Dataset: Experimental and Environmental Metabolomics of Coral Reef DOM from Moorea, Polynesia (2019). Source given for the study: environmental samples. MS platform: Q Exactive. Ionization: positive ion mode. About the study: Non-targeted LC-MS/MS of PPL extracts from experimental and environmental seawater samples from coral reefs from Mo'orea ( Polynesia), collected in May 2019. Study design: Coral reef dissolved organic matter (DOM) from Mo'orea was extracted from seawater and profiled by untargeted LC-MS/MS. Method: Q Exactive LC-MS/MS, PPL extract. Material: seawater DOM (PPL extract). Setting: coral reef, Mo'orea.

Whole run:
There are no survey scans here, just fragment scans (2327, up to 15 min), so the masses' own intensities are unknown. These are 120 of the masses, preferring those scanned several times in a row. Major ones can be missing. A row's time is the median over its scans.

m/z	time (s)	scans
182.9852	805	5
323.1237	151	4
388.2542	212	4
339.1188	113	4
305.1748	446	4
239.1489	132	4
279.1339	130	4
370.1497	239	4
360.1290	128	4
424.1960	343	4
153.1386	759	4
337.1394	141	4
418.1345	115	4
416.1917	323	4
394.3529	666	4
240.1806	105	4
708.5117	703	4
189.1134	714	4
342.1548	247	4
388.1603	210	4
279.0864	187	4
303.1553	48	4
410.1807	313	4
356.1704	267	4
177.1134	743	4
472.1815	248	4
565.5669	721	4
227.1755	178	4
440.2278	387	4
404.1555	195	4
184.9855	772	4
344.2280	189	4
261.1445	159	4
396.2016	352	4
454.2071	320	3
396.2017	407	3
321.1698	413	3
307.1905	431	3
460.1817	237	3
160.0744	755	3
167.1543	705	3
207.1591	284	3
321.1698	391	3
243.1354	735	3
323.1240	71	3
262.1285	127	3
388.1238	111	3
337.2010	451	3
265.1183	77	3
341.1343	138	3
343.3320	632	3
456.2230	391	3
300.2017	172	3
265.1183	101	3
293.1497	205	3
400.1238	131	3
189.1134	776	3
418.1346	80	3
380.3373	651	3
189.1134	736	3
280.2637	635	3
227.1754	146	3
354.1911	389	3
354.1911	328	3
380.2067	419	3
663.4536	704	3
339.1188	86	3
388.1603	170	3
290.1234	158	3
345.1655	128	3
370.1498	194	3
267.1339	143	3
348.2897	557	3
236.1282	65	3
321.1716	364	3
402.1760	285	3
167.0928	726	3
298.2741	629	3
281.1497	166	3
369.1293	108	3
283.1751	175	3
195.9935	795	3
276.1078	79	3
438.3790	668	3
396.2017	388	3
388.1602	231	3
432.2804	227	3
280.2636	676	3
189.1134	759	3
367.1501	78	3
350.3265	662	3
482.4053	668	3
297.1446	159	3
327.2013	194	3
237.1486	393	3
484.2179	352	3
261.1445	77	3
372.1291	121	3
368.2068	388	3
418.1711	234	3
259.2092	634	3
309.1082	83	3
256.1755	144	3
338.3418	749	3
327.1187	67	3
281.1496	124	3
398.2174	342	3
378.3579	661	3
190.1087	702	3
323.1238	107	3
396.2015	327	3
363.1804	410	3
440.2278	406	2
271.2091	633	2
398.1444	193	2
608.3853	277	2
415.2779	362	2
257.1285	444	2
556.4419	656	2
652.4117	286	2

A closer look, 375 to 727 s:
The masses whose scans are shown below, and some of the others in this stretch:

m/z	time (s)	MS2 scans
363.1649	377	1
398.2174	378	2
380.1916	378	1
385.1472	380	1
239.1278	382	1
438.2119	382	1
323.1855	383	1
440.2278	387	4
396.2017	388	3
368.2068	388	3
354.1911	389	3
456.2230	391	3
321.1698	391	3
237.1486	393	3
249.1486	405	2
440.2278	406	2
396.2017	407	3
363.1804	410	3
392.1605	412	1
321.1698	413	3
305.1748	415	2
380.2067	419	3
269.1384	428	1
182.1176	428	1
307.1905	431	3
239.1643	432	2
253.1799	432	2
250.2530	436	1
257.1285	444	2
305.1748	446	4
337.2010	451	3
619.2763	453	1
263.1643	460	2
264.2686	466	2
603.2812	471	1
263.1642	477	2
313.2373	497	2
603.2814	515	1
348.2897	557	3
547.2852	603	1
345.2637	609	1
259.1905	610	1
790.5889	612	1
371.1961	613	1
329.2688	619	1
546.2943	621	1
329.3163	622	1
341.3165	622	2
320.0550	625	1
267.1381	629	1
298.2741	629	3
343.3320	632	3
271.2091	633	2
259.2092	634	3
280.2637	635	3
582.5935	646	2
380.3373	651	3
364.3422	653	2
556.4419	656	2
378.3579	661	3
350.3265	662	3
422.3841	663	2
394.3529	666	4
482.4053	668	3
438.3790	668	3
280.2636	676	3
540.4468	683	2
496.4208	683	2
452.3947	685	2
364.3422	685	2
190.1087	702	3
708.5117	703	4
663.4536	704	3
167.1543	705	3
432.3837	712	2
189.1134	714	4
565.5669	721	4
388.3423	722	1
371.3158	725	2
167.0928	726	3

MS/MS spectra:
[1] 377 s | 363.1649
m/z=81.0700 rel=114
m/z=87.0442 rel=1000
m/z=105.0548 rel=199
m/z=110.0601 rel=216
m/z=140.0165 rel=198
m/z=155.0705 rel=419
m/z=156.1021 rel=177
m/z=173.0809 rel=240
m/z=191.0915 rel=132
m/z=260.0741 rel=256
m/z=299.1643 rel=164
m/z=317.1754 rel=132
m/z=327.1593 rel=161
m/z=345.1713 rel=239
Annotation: Likely formula C16H26O9 ([M+H]+, ion C16H27O9+). Estimated probability 0.93. Likely class: Carboxylic acids and derivatives.
Ranked candidates for C16H26O9 [M+H]+: CC(O)CC(=O)OC(C)CC(=O)OC(C)CC(=O)OC(C)CC(=O)O, p=0.50; not listed, p=0.50
Annotated peaks: 191.0915 C8H15O5+; 173.0809 C8H13O4+; 155.0705 C8H11O3+; 105.0548 C4H9O3+; 87.0442 C4H7O2+; 81.0700 C6H9+

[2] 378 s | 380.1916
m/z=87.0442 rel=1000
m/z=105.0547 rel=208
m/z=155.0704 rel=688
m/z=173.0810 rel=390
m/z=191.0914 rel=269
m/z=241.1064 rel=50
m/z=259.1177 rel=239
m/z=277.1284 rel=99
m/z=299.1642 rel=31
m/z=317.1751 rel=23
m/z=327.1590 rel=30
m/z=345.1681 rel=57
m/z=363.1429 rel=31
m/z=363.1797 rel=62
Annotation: Elutes with scan 1, and together they fit one molecule, C16H26O9, as [M+H]+ there and [M+NH4]+ here. [M+NH4]+ of C16H26O9, probably CC(O)CC(=O)OC(C)CC(=O)OC(C)CC(=O)OC(C)CC(=O)O. Estimated probability 0.71. Likely class: Carboxylic acids and derivatives.
Ranked candidates for C16H26O9 [M+NH4]+: CC(O)CC(=O)OC(C)CC(=O)OC(C)CC(=O)OC(C)CC(=O)O, p=0.71; not listed, p=0.29
Annotated peaks: 277.1284 C12H21O7+; 259.1177 C12H19O6+; 191.0914 C8H15O5+; 173.0810 C8H13O4+; 155.0704 C8H11O3+; 105.0547 C4H9O3+; 87.0442 C4H7O2+

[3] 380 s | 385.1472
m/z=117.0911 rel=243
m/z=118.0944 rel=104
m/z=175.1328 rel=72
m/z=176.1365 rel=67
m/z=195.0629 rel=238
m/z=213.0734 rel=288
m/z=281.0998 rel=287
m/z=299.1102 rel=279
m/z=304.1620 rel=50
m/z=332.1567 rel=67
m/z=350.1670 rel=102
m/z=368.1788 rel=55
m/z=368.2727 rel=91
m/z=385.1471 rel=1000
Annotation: Elutes with scan 2, and the two masses fit one molecule, C16H26O9, as [M+NH4]+ there and [M+Na]+ here. That would make the ion C16H26NaO9+.
Ranked candidates for C16H26O9 [M+Na]+: CC(O)CC(=O)OC(C)CC(=O)OC(C)CC(=O)OC(C)CC(=O)O, p=0.46; CCC(O)C(=O)OC(CC)C(=O)OC(CC)C(=O)OC(CC)C(=O)O, p=0.04; not listed, p=0.50
Annotated peaks: 385.1471 C16H26NaO9+ precursor; 299.1102 C12H20NaO7+; 281.0998 C12H18NaO6+; 213.0734 C8H14NaO5+; 195.0629 C8H12NaO4+; 175.1328 C9H19O3+; 117.0911 C6H13O2+

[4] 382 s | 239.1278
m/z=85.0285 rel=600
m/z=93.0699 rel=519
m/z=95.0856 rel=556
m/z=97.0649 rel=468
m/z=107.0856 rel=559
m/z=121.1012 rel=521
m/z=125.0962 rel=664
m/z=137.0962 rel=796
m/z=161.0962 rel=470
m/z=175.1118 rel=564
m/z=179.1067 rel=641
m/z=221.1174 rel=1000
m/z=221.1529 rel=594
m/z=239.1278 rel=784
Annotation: Likely formula C13H18O4 ([M+H]+, ion C13H19O4+). Estimated probability 0.94.
Annotated peaks: 239.1278 C13H19O4+ precursor; 221.1174 C13H17O3+; 179.1067 C11H15O2+; 175.1118 C12H15O+; 161.0962 C11H13O+; 137.0962 C9H13O+; 125.0962 C8H13O+; 121.1012 C9H13+; 107.0856 C8H11+; 97.0649 C6H9O+; 95.0856 C7H11+; 93.0699 C7H9+; 85.0285 C4H5O2+

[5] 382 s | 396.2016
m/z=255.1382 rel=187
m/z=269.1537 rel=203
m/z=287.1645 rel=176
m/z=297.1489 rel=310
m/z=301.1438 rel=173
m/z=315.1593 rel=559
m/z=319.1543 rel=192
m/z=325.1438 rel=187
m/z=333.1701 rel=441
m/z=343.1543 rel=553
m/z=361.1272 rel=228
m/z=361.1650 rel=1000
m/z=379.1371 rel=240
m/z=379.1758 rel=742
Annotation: Likely formula C20H26O7 ([M+NH4]+, ion C20H30NO7+). Estimated probability 0.98.
Annotated peaks: 379.1758 C20H27O7+; 361.1650 C20H25O6+; 343.1543 C20H23O5+; 333.1701 C19H25O5+; 325.1438 C20H21O4+; 319.1543 C18H23O5+; 315.1593 C19H23O4+; 301.1438 C18H21O4+; 297.1489 C19H21O3+; 287.1645 C18H23O3+; 269.1537 C18H21O2+; 255.1382 C17H19O2+

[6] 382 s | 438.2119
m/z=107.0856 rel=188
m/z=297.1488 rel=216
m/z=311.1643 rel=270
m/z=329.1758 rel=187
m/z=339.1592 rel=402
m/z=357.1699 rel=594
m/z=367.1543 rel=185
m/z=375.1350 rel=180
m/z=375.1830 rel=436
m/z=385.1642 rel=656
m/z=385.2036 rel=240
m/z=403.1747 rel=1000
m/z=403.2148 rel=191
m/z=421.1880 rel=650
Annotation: Likely formula C22H28O8 ([M+NH4]+, ion C22H32NO8+). Estimated probability 0.96.
Annotated peaks: 403.1747 C22H27O7+; 385.1642 C22H25O6+; 367.1543 C22H23O5+; 357.1699 C21H25O5+; 339.1592 C21H23O4+; 329.1758 C20H25O4+; 311.1643 C20H23O3+; 297.1488 C19H21O3+; 107.0856 C8H11+

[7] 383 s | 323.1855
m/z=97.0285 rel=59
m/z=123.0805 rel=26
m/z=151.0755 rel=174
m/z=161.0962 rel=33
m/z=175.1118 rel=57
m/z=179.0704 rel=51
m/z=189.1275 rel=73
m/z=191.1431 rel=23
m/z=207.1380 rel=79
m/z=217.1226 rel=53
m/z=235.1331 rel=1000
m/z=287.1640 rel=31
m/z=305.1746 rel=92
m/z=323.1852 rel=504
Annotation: The ion is C18H27O5+. Estimated probability 1.00.
Annotated peaks: 323.1852 C18H27O5+ precursor; 305.1746 C18H25O4+; 235.1331 C14H19O3+; 217.1226 C14H17O2+; 207.1380 C13H19O2+; 189.1275 C13H17O+; 179.0704 C10H11O3+; 175.1118 C12H15O+; 151.0755 C9H11O2+; 97.0285 C5H5O2+

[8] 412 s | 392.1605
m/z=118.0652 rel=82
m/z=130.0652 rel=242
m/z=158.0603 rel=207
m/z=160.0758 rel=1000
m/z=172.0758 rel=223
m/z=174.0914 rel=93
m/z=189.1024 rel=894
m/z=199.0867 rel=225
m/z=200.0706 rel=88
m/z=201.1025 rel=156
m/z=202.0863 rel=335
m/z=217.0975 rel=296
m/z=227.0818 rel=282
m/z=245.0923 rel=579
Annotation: Likely formula C22H21N3O4 ([M+H]+, ion C22H22N3O4+). Estimated probability 0.96.
Ranked candidates for C22H21N3O4 [M+H]+: N#CCCOc1ccc(C2OC(c3c[nH]c4ccccc34)C(=O)NC2CO)cc1, p=0.23; N#CCCOc1ccc(C(O)C2COC(c3c[nH]c4ccccc34)C(=O)N2)cc1, p=0.13; not listed, p=0.64
Annotated peaks: 245.0923 C13H13N2O3+; 227.0818 C13H11N2O2+; 217.0975 C12H13N2O2+; 202.0863 C12H12NO2+; 201.1025 C12H13N2O+; 200.0706 C12H10NO2+; 199.0867 C12H11N2O+; 189.1024 C11H13N2O+; 174.0914 C11H12NO+; 172.0758 C11H10NO+; 160.0758 C10H10NO+; 158.0603 C10H8NO+; 130.0652 C9H8N+; 118.0652 C8H8N+

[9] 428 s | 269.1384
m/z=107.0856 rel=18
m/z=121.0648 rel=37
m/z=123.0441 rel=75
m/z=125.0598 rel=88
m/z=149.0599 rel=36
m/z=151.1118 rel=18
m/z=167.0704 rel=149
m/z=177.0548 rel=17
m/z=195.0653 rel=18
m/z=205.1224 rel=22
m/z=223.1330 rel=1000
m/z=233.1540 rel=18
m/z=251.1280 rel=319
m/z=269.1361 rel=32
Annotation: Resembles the [M+H]+ spectrum of a known compound (CC(C(=O)O)=C1CCC2(C)CCC(O)C(C)C2C1=O, m/z 267.1591); the precursor differs by +O -CH2. 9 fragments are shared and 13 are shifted. So [M+H]+ of C14H20O5. Treat the relationship as a lead only.
Annotated peaks: 269.1361 C14H21O5+ precursor; 251.1280 C14H19O4+; 223.1330 C13H19O3+; 205.1224 C13H17O2+; 149.0599 C9H9O2+; 125.0598 C7H9O2+; 123.0441 C7H7O2+; 121.0648 C8H9O+; 107.0856 C8H11+

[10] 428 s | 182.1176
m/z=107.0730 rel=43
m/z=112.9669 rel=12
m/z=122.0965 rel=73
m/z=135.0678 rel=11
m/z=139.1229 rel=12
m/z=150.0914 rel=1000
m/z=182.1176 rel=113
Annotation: Likely formula C10H15NO2 ([M+H]+, ion C10H16NO2+). Estimated probability 0.93. Likely class: Pyridines and derivatives.
Annotated peaks: 182.1176 C10H16NO2+ precursor; 150.0914 C9H12NO+; 122.0965 C8H12N+

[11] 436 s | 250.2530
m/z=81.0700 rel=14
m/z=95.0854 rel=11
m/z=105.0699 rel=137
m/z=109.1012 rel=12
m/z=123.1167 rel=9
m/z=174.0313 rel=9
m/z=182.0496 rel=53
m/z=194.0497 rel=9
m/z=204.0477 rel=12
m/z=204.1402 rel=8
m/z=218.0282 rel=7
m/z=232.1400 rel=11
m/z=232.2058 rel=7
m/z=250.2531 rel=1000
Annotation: The ion is C17H32N+. Estimated probability 0.90.
Annotated peaks: 250.2531 C17H32N+ precursor; 123.1167 C9H15+; 109.1012 C8H13+; 105.0699 C8H9+; 95.0854 C7H11+; 81.0700 C6H9+

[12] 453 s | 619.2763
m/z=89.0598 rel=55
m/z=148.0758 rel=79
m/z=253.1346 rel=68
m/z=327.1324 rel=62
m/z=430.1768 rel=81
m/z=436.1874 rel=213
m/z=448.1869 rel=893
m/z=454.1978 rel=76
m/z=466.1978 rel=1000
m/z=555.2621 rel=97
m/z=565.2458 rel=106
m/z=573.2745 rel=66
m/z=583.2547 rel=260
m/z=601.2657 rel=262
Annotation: Likely formula C33H38N4O8 ([M+H]+, ion C33H39N4O8+). Estimated probability 0.99. Likely class: Tetrapyrroles and derivatives.
Annotated peaks: 601.2657 C33H37N4O7+; 583.2547 C33H35N4O6+; 565.2458 C33H33N4O5+; 555.2621 C32H35N4O5+; 466.1978 C25H28N3O6+; 454.1978 C24H28N3O6+; 448.1869 C25H26N3O5+; 436.1874 C24H26N3O5+; 430.1768 C25H24N3O4+; 253.1346 C16H17N2O+; 148.0758 C9H10NO+

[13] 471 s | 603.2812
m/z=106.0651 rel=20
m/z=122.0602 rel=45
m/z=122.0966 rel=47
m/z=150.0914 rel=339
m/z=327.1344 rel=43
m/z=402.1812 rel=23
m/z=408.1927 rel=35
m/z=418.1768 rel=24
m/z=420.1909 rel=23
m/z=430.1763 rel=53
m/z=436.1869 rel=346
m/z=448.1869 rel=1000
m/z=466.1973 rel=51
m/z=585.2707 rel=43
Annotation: Likely formula C33H38N4O7 ([M+H]+, ion C33H39N4O7+). Estimated probability 0.99. Likely class: Tetrapyrroles and derivatives.
Ranked candidates for C33H38N4O7 [M+H]+: CCc1c(Cc2[nH]c3c(c2C)C(=O)CC3=C2N=C(C=C3NC(=O)C(C(O)CO)=C3C)C(C)C2CCC(=O)O)[nH]c(C=O)c1C (in silico), p=0.15; not listed, p=0.85
Annotated peaks: 585.2707 C33H37N4O6+; 466.1973 C25H28N3O6+; 448.1869 C25H26N3O5+; 436.1869 C24H26N3O5+; 430.1763 C25H24N3O4+; 327.1344 C18H19N2O4+; 150.0914 C9H12NO+; 122.0966 C8H12N+; 122.0602 C7H8NO+

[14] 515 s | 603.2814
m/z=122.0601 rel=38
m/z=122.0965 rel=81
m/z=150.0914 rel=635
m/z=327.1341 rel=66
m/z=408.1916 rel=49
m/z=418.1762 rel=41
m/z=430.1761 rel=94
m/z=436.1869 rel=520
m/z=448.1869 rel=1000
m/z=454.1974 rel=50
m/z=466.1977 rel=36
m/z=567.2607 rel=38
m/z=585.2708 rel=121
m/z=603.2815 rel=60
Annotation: Likely formula C33H38N4O7 ([M+H]+, ion C33H39N4O7+). Estimated probability 0.99. Likely class: Tetrapyrroles and derivatives.
Ranked candidates for C33H38N4O7 [M+H]+: CCc1c(Cc2[nH]c3c(c2C)C(=O)CC3=C2N=C(C=C3NC(=O)C(C(O)CO)=C3C)C(C)C2CCC(=O)O)[nH]c(C=O)c1C (in silico), p=0.15; not listed, p=0.85
Annotated peaks: 603.2815 C33H39N4O7+ precursor; 585.2708 C33H37N4O6+; 454.1974 C24H28N3O6+; 448.1869 C25H26N3O5+; 436.1869 C24H26N3O5+; 430.1761 C25H24N3O4+; 418.1762 C24H24N3O4+; 408.1916 C23H26N3O4+; 327.1341 C18H19N2O4+; 150.0914 C9H12NO+; 122.0965 C8H12N+

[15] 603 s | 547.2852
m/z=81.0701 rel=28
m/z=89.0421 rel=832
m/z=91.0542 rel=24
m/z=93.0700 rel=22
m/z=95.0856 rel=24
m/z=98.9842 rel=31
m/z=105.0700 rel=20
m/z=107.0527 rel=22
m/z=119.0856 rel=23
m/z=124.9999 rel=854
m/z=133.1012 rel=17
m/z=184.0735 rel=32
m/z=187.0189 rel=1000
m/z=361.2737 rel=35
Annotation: Candidate ion formulas, none certain: C27H48O7PS+ 0.12. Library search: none.

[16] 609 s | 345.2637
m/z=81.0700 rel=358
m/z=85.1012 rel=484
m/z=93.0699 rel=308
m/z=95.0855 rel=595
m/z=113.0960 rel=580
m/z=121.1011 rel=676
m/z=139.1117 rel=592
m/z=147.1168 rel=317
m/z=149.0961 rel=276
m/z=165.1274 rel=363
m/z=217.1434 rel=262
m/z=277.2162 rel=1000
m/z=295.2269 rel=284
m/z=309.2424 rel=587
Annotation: Tentatively the lipid FA 18:1;O3 methyl ester (C19H36O5, [M+H]+). Estimated probability 0.54.
Annotated peaks: 309.2424 C19H33O3+; 295.2269 C18H31O3+; 277.2162 C18H29O2+; 217.1434 C11H21O4+; 165.1274 C11H17O+; 149.0961 C10H13O+; 147.1168 C11H15+; 139.1117 C9H15O+; 121.1011 C9H13+; 113.0960 C7H13O+; 95.0855 C7H11+; 93.0699 C7H9+; 85.1012 C6H13+; 81.0700 C6H9+

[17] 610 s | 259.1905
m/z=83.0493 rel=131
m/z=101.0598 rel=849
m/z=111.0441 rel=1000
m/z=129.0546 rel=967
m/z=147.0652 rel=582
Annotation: [M+H]+ of C14H26O4; probably Mono(2-ethylhexyl) adipate, CCCCC(CC)COC(=O)CCCCC(=O)O or a near isomer. Estimated probability 0.82. Likely class: Fatty Acyls.
Ranked candidates for C14H26O4 [M+H]+: Mono(2-ethylhexyl) adipate, CCCCC(CC)COC(=O)CCCCC(=O)O, p=0.20; Diisobutyl adipate, CC(C)COC(=O)CCCCC(=O)OCC(C)C, p=0.04; not listed, p=0.76
Annotated peaks: 147.0652 C6H11O4+; 129.0546 C6H9O3+; 111.0441 C6H7O2+; 101.0598 C5H9O2+; 83.0493 C5H7O+

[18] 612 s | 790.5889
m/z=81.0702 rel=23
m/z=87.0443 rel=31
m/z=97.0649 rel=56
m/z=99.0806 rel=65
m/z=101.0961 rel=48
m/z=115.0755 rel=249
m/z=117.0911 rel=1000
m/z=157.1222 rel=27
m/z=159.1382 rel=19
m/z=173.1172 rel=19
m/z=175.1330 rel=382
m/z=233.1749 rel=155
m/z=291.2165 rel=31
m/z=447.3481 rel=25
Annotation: [M+NH4]+ of C39H80O14, probably CC(O)COC(C)COC(C)COC(C)COC(C)COC(C)COC(C)COC(C)COC(C)COC(C)COC(C)COC(C)COC(C)CO. Estimated probability 0.76. Likely class: Organooxygen compounds.
Ranked candidates for C39H80O14 [M+NH4]+: CC(O)COC(C)COC(C)COC(C)COC(C)COC(C)COC(C)COC(C)COC(C)COC(C)COC(C)COC(C)COC(C)CO, p=0.76; not listed, p=0.24
Annotated peaks: 233.1749 C12H25O4+; 175.1330 C9H19O3+; 117.0911 C6H13O2+; 115.0755 C6H11O2+; 101.0961 C6H13O+; 99.0806 C6H11O+; 97.0649 C6H9O+

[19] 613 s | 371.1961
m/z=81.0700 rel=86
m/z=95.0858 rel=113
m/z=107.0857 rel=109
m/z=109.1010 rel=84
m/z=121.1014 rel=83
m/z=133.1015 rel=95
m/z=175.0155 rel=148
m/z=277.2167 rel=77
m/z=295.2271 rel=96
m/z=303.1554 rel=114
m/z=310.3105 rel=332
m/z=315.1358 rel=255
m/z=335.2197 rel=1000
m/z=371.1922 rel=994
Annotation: Likely formula C18H33ClO4 ([M+Na]+, ion C18H33ClNaO4+). A better scan would help confirm this. Estimated probability 0.84.
Annotated peaks: 371.1922 C18H33ClNaO4+ precursor; 335.2197 C18H32NaO4+; 295.2271 C18H31O3+; 277.2167 C18H29O2+; 133.1015 C10H13+; 121.1014 C9H13+; 109.1010 C8H13+; 107.0857 C8H11+; 95.0858 C7H11+; 81.0700 C6H9+

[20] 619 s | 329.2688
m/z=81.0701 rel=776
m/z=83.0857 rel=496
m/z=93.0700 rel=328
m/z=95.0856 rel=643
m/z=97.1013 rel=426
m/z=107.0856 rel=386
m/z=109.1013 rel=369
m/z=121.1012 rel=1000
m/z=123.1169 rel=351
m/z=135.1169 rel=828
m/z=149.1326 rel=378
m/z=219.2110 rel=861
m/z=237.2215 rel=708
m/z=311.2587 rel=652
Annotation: The ion is C19H37O4+. Estimated probability 1.00. Likely class: Glycerolipids.
Annotated peaks: 311.2587 C19H35O3+; 237.2215 C16H29O+; 219.2110 C16H27+; 149.1326 C11H17+; 135.1169 C10H15+; 123.1169 C9H15+; 121.1012 C9H13+; 109.1013 C8H13+; 107.0856 C8H11+; 97.1013 C7H13+; 95.0856 C7H11+; 93.0700 C7H9+; 83.0857 C6H11+; 81.0701 C6H9+

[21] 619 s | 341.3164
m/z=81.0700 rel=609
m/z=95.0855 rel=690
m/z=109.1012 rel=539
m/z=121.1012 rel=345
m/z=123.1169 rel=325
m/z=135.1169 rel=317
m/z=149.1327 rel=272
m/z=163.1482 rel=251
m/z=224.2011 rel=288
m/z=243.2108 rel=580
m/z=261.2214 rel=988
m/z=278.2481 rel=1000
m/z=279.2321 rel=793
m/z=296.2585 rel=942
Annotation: Tentative composition C20H41N2O2+. This ion alone may not settle the call. Estimated probability 0.77.
Annotated peaks: 296.2585 C18H34NO2+; 278.2481 C18H32NO+; 224.2011 C14H26NO+; 163.1482 C12H19+; 149.1327 C11H17+; 135.1169 C10H15+; 123.1169 C9H15+; 121.1012 C9H13+; 109.1012 C8H13+; 95.0855 C7H11+; 81.0700 C6H9+

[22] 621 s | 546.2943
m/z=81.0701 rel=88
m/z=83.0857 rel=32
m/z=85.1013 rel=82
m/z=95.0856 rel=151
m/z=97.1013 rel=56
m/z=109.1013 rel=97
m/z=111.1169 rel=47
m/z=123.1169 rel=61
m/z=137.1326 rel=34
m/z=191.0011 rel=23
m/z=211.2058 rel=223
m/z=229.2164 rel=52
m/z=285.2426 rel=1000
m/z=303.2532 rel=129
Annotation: Tentatively the lipid SQMG 14:0 (C23H44O11S, [M+NH4]+). Estimated probability 0.67.
Annotated peaks: 303.2532 C17H35O4+; 285.2426 C17H33O3+; 229.2164 C14H29O2+; 211.2058 C14H27O+; 123.1169 C9H15+; 111.1169 C8H15+; 109.1013 C8H13+; 97.1013 C7H13+; 95.0856 C7H11+; 85.1013 C6H13+; 81.0701 C6H9+

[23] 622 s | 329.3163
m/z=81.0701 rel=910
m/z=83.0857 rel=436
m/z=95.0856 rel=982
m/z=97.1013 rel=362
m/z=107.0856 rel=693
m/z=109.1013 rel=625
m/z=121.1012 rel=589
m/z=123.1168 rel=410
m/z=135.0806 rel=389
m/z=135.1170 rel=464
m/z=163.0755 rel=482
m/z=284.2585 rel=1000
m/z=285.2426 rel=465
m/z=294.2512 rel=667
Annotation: Tentative composition C19H41N2O2+. This spectrum alone may not be enough to confirm it. Estimated probability 0.71.
Annotated peaks: 284.2585 C17H34NO2+; 135.1170 C10H15+; 135.0806 C9H11O+; 123.1168 C9H15+; 121.1012 C9H13+; 109.1013 C8H13+; 107.0856 C8H11+; 97.1013 C7H13+; 95.0856 C7H11+; 83.0857 C6H11+; 81.0701 C6H9+

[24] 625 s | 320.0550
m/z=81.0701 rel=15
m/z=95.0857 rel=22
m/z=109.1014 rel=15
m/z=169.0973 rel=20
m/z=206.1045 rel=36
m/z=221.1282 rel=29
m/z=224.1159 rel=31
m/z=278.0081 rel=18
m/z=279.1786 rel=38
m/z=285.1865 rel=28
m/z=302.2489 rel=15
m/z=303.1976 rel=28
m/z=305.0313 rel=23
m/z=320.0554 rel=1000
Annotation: Neutral losses: C3H6 to 278.0081. By mass alone: 169.0973 C8H13N2O2+, 109.1014 C8H13+, 95.0857 C7H11+, 81.0701 C6H9+. No formula scored well. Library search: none.

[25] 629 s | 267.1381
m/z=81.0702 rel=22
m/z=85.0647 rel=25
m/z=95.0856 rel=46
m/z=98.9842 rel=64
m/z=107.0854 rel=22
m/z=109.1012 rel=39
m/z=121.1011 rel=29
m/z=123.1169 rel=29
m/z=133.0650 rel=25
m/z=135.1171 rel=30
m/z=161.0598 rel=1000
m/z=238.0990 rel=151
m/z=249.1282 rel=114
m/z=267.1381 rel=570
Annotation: The ion is C18H19O2+. Estimated probability 0.99.
Annotated peaks: 267.1381 C18H19O2+ precursor; 249.1282 C18H17O+; 238.0990 C16H14O2+•; 161.0598 C10H9O2+; 95.0856 C7H11+

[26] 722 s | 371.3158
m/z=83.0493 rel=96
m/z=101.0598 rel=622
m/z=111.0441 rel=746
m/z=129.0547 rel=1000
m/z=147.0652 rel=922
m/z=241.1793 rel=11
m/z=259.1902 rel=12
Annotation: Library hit: Di(2-ethylhexyl) adipate; C22H42O4; [M+H]+; CCCCC(CC)COC(=O)CCCCC(=O)OCC(CC)CCCC. Compound class: Lipids and lipid-like molecules > Fatty Acyls.
Annotated peaks: 259.1902 C14H27O4+ (piece *OC(=O)CCCCC(=O)OCC(CC)CCCC); 241.1793 C14H25O3+ (piece *C(=O)CCCCC(=O)OCC(CC)CCCC); 147.0652 C6H11O4+; 129.0547 C6H9O3+; 111.0441 C6H7O2+; 101.0598 C5H9O2+; 83.0493 C5H7O+

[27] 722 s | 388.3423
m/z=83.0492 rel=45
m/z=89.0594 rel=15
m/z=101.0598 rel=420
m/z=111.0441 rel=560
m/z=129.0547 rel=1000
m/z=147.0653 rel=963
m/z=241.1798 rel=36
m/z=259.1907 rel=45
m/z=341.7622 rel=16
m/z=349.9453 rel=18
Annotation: Comes out with scan 26, and together they fit one molecule, C22H42O4, as [M+H]+ there and [M+NH4]+ here. So this ion is probably C22H46NO4+.
Annotated peaks: 259.1907 C14H27O4+; 147.0653 C6H11O4+; 129.0547 C6H9O3+; 111.0441 C6H7O2+; 101.0598 C5H9O2+; 83.0492 C5H7O+

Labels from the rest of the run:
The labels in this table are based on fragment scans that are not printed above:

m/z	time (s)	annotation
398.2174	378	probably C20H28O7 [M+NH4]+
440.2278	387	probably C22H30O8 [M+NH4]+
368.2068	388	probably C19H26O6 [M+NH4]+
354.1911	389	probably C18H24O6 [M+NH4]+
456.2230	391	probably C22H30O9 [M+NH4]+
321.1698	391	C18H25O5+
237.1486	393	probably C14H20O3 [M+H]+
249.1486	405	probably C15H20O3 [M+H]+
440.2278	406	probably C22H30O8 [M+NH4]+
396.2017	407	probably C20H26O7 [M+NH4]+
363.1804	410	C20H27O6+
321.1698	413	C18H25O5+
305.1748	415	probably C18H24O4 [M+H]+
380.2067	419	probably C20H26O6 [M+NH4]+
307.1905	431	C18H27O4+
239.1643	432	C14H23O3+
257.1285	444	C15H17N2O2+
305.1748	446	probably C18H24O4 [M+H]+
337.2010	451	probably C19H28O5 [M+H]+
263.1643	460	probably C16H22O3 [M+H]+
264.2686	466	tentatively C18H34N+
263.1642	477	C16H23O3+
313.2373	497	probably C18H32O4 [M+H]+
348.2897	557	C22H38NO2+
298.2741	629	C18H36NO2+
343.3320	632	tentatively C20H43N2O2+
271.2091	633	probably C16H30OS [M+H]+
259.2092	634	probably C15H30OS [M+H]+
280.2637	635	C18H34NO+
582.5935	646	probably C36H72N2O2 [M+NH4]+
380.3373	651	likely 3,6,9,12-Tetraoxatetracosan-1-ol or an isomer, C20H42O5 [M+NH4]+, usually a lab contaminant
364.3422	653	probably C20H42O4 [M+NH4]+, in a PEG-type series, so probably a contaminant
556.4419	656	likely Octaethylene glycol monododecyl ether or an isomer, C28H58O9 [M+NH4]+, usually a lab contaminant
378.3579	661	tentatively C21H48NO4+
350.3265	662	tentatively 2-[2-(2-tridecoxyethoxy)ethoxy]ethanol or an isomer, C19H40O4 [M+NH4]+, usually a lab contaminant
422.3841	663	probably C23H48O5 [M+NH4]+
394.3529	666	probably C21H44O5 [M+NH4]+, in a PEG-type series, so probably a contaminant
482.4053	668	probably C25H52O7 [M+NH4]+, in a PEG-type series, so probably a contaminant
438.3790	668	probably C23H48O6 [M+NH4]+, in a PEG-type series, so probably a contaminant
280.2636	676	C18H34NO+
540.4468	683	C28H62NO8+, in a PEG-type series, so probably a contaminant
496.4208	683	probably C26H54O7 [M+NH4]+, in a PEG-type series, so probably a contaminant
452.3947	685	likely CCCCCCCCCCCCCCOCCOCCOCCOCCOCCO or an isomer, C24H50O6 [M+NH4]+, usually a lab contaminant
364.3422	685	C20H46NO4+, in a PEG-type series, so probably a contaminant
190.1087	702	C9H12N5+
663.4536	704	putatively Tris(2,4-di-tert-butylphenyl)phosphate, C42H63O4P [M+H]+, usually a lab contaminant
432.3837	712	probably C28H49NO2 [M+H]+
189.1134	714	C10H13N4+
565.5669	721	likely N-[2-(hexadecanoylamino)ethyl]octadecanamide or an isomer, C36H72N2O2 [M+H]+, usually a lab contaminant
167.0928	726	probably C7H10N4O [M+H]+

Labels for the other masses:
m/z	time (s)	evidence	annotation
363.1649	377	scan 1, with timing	probably [M+H]+ of the molecule that gives 380.1916 (C16H26O9)
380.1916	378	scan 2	likely CC(O)CC(=O)OC(C)CC(=O)OC(C)CC(=O)OC(C)CC(=O)O, C16H26O9 [M+NH4]+
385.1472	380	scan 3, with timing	probably [M+Na]+ of the molecule that gives 380.1916 (C16H26O9)
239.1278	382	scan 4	probably C13H18O4 [M+H]+
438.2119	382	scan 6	probably C22H28O8 [M+NH4]+
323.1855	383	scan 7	C18H27O5+
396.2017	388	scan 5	probably C20H26O7 [M+NH4]+
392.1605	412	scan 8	probably C22H21N3O4 [M+H]+
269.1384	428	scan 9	probably C14H20O5 [M+H]+
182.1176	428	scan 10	probably C10H15NO2 [M+H]+
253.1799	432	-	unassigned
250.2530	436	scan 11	C17H32N+
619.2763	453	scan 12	probably C33H38N4O8 [M+H]+
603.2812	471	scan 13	probably C33H38N4O7 [M+H]+
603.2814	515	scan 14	probably C33H38N4O7 [M+H]+
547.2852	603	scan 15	unassigned
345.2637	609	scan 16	tentatively FA 18:1;O3 methyl ester, C19H36O5 [M+H]+
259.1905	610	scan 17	likely Mono(2-ethylhexyl) adipate or an isomer, C14H26O4 [M+H]+, usually a lab contaminant
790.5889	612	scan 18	likely CC(O)COC(C)COC(C)COC(C)COC(C)COC(C)COC(C)COC(C)COC(C)COC(C)COC(C)COC(C)COC(C)CO, C39H80O14 [M+NH4]+, usually a lab contaminant
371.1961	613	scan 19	probably C18H33ClO4 [M+Na]+
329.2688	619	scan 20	C19H37O4+
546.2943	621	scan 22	tentatively SQMG 14:0, C23H44O11S [M+NH4]+
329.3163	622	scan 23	tentatively C19H41N2O2+
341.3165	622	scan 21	tentatively C20H41N2O2+
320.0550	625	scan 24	unassigned
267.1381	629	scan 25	C18H19O2+
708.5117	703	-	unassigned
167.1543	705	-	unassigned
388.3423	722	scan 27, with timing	probably [M+NH4]+ of the molecule that gives 371.3158 (putatively Di(2-ethylhexyl) adipate), usually a lab contaminant
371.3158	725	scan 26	putatively Di(2-ethylhexyl) adipate, C22H42O4 [M+H]+, usually a lab contaminant

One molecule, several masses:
- At 378 s, 3 masses probably come from one molecule, likely CC(O)CC(=O)OC(C)CC(=O)OC(C)CC(=O)OC(C)CC(=O)O (C16H26O9): 380.1916 [M+NH4]+, 363.1649 [M+H]+ and 385.1472 [M+Na]+.
- At 725 s, 2 masses probably come from one molecule, putatively Di(2-ethylhexyl) adipate (C22H42O4), usually a lab contaminant: 371.3158 [M+H]+ and 388.3423 [M+NH4]+.